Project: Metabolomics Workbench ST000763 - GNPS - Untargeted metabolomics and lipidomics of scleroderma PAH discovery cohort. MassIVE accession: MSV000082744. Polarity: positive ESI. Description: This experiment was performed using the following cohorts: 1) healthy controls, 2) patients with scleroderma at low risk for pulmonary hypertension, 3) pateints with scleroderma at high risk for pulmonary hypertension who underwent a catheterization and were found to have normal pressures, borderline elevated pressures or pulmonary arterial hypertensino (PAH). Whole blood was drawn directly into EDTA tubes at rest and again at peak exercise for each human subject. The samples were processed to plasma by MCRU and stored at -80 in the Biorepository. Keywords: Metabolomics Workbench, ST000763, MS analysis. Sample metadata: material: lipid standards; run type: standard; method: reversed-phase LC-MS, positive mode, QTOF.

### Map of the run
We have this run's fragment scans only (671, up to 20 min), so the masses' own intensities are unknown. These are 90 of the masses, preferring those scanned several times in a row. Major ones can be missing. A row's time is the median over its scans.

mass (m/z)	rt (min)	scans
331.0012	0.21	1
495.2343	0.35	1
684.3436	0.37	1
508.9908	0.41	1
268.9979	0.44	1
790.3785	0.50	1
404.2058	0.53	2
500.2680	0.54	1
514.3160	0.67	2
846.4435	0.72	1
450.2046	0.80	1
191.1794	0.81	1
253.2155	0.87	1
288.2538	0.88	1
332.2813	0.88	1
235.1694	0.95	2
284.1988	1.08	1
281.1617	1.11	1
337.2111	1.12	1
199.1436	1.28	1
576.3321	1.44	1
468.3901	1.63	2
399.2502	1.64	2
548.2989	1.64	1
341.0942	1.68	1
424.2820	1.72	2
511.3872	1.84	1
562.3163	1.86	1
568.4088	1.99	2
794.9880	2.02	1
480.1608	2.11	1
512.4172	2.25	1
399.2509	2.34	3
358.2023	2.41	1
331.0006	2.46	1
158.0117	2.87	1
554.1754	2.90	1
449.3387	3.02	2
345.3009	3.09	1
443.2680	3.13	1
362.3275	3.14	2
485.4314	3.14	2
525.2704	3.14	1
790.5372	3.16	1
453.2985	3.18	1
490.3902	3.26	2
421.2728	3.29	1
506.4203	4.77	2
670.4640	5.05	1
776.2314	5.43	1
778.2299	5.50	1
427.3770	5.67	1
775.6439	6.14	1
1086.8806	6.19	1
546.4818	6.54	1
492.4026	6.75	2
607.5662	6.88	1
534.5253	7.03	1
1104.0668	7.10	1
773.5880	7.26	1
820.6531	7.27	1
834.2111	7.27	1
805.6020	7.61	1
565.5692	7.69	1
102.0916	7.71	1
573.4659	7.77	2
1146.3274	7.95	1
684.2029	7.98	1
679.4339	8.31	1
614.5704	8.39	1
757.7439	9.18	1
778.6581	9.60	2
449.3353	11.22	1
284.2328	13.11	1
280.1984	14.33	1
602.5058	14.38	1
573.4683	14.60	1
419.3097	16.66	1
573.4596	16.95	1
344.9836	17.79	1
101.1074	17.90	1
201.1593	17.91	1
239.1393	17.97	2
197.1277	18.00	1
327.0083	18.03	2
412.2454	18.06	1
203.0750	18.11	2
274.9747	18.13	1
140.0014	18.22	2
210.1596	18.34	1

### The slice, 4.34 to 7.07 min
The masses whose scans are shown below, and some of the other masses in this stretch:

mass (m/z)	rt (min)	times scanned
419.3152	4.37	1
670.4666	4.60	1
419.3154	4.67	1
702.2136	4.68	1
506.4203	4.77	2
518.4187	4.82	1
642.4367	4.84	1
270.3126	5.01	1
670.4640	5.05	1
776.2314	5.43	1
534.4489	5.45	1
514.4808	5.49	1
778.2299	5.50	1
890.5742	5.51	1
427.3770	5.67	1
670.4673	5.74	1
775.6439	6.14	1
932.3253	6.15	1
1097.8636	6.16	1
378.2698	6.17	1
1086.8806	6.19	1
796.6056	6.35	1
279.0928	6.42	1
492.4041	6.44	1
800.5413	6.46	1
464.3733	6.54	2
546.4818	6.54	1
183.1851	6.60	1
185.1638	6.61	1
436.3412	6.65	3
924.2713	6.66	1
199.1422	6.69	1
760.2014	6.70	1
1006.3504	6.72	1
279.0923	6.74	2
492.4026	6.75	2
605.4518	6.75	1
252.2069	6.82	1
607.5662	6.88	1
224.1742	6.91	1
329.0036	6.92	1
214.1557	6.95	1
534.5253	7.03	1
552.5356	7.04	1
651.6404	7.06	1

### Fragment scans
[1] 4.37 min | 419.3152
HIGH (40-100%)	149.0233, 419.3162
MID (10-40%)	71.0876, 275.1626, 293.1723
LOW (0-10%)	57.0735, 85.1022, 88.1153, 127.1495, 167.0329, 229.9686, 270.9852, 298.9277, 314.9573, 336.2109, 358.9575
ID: [M+H]+ of C26H42O4; probably Diisononyl phthalate, CC(C)CCCCCCOC(=O)c1ccccc1C(=O)OCCCCCCC(C)C or a near isomer. Class: Benzene and substituted derivatives.
Peaks:
- 419.3162 = C26H43O4+ precursor
- 293.1723 = C17H25O4+
- 275.1626 = C17H23O3+
- 167.0329 = C8H7O4+
- 149.0233 = C8H5O3+
- 127.1495 = C9H19+
- 85.1022 = C6H13+

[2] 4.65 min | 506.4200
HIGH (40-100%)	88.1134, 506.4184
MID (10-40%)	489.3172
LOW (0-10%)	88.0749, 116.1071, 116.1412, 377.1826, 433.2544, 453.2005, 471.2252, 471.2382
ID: Ranked ion formulas (unconfirmed): C31H56NO4+, score 0.26. Low-mass fragments fit 88.1134 C5H14N+.

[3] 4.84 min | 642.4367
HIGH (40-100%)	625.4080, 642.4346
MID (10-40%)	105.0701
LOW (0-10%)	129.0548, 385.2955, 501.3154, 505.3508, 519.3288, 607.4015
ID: Ion formula probably C38H60NO7+.
Chance of each structure for C38H56O7 [M+NH4]+:
- CCCCCCCCCCCCCCCC(=O)OCC(O)C1OC(c2ccc(C)cc2)OC2COC(c3ccc(C)cc3)OC21 (in silico) (10%)
- something else (90%)
Peaks:
- 642.4346 = C38H60NO7+ precursor
- 625.4080 = C38H57O7+
- 505.3508 = C30H49O6+
- 385.2955 = C22H41O5+
- 105.0701 = C8H9+

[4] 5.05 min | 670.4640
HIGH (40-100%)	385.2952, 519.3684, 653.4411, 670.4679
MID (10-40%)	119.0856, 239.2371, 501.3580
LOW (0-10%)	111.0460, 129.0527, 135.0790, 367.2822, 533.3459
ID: Ion formula probably C40H64NO7+.
Peaks:
- 670.4679 = C40H64NO7+ precursor
- 653.4411 = C40H61O7+
- 519.3684 = C31H51O6+
- 501.3580 = C31H49O5+
- 385.2952 = C22H41O5+
- 367.2822 = C22H39O4+
- 239.2371 = C16H31O+
- 119.0856 = C9H11+

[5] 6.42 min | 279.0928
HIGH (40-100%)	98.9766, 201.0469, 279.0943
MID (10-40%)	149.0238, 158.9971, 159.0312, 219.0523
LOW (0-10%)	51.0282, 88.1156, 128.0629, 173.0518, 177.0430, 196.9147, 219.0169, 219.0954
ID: Reads as metal adduct ion.

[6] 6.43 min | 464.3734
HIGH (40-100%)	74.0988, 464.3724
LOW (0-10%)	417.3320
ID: Ion formula probably C28H50NO4+. This scan alone may not settle the call.

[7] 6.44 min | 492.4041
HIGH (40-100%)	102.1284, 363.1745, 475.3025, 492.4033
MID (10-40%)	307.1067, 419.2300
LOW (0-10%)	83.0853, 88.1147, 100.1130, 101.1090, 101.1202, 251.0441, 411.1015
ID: Low-mass fragments fit 102.1284 C6H16N+, 101.1090 C5H13N2+, 100.1130 C6H14N+.

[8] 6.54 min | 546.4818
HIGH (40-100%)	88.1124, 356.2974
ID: The ion is C33H65NNaO3+. This ion alone may not settle the call.

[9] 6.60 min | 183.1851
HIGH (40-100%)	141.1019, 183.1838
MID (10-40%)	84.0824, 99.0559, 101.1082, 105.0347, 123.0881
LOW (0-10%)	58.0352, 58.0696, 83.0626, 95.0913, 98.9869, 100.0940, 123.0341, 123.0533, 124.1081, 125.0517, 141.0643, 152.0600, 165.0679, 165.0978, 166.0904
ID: Low-mass fragments fit 101.1082 C5H13N2+.

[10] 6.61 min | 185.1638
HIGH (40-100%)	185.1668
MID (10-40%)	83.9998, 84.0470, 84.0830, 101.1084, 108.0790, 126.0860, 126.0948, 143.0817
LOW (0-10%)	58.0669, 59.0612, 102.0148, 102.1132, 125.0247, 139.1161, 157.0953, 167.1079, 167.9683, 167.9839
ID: Low-mass fragments fit 59.0612 C2H7N2+.

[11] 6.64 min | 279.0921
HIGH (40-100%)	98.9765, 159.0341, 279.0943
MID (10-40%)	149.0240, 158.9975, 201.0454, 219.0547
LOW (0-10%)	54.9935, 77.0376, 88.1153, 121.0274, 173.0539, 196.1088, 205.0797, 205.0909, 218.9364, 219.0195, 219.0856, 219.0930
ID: Reads as metal adduct ion.

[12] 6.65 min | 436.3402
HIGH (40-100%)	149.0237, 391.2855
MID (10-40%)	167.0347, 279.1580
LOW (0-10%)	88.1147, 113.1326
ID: Likely formula C26H42O4 ([M+NH4]+, ion C26H46NO4+). Class: Benzene and substituted derivatives.
Peaks:
- 391.2855 = C24H39O4+
- 279.1580 = C16H23O4+
- 167.0347 = C8H7O4+
- 149.0237 = C8H5O3+
- 113.1326 = C8H17+

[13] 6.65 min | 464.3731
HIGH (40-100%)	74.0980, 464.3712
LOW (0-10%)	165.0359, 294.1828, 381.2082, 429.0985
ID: Ion formula probably C28H50NO4+. Class: Steroids and steroid derivatives. This scan alone may not settle the call.
Peaks:
- 464.3712 = C28H50NO4+ precursor
- 74.0980 = C4H12N+

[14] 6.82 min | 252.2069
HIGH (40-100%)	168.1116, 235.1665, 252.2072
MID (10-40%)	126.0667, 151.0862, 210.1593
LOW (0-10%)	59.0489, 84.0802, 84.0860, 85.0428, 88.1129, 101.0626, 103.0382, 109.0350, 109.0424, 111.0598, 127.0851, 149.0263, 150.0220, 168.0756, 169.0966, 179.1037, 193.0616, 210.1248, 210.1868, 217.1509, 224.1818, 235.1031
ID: Ranked ion formulas (unconfirmed): C14H26N3O+, score 0.45. Neutral losses: C3H6 to 210.1593. Low-mass fragments fit 84.0802 C5H10N+.

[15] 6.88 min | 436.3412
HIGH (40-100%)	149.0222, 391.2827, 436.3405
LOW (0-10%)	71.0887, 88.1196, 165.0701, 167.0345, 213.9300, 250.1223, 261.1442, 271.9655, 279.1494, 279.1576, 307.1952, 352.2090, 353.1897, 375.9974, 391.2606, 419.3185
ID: Likely formula C26H42O4 ([M+NH4]+, ion C26H46NO4+). Class: Benzene and substituted derivatives.
Peaks:
- 436.3405 = C26H46NO4+ precursor
- 391.2827 = C24H39O4+
- 167.0345 = C8H7O4+
- 149.0222 = C8H5O3+

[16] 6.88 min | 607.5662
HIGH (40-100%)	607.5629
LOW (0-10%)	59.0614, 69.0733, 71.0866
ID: Ion formula probably C39H75O4+.
Peaks:
- 607.5629 = C39H75O4+ precursor
- 71.0866 = C5H11+

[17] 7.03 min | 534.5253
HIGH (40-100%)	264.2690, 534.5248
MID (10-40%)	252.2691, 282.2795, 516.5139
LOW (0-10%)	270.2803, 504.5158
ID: The ion is C35H68NO2+.
Peaks:
- 534.5248 = C35H68NO2+ precursor
- 516.5139 = C35H66NO+
- 504.5158 = C34H66NO+
- 282.2795 = C18H36NO+
- 264.2690 = C18H34N+
- 252.2691 = C17H34N+

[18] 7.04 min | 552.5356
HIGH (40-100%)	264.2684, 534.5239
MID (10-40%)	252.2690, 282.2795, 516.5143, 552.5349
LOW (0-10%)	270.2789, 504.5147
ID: Level 3: Cer 18:1;O2/17:0 | C35H69NO3 | [M+H]+.
Peaks:
- 552.5349 = C35H70NO3+ precursor
- 534.5239 = C35H68NO2+
- 516.5143 = C35H66NO+
- 504.5147 = C34H66NO+
- 282.2795 = C18H36NO+
- 264.2684 = C18H34N+
- 252.2690 = C17H34N+

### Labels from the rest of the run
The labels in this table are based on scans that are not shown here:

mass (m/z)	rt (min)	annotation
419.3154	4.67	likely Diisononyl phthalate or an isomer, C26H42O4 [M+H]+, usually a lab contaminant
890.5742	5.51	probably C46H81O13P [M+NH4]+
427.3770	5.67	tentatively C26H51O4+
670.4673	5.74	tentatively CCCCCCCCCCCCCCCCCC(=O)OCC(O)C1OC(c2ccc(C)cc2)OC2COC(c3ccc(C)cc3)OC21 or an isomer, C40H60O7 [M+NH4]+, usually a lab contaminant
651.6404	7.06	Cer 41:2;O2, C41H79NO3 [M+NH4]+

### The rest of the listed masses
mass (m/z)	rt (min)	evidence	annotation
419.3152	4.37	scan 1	likely Diisononyl phthalate or an isomer, C26H42O4 [M+H]+, usually a lab contaminant
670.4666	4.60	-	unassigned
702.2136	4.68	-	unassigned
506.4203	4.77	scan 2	unassigned
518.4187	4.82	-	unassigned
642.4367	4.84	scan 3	tentatively C38H60NO7+
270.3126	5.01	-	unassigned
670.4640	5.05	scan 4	tentatively C40H64NO7+
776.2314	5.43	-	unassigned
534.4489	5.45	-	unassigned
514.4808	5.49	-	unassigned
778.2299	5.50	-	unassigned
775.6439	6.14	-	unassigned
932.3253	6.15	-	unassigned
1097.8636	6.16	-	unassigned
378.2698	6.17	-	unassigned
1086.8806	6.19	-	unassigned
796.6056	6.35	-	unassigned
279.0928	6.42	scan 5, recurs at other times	probably a metal adduct ion (perhaps background, or a peak's tail)
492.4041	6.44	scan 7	unassigned
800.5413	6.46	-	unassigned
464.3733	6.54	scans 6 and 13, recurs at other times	tentatively C28H50NO4+ (perhaps background, or a peak's tail)
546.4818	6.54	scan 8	probably C33H65NNaO3+
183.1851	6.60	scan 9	unassigned
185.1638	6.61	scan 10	unassigned
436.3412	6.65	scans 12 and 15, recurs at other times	probably C26H42O4 [M+NH4]+ (perhaps background, or a peak's tail)
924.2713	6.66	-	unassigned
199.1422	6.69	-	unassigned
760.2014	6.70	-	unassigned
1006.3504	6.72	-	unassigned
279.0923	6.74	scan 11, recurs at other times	probably a metal adduct ion (perhaps background, or a peak's tail)
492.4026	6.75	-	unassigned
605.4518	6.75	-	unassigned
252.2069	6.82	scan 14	unassigned
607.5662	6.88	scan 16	tentatively C39H75O4+
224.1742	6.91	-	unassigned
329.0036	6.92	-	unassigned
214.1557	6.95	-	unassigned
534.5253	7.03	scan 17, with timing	probably [M+H-H2O]+ of the molecule that gives 552.5356 (Cer 18:1;O2/17:0)
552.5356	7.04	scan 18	Cer 18:1;O2/17:0, C35H69NO3 [M+H]+

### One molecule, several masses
- At 7.04 min, 2 masses probably come from one molecule, Cer 18:1;O2/17:0 (C35H69NO3): 552.5356 [M+H]+ and 534.5253 [M+H-H2O]+.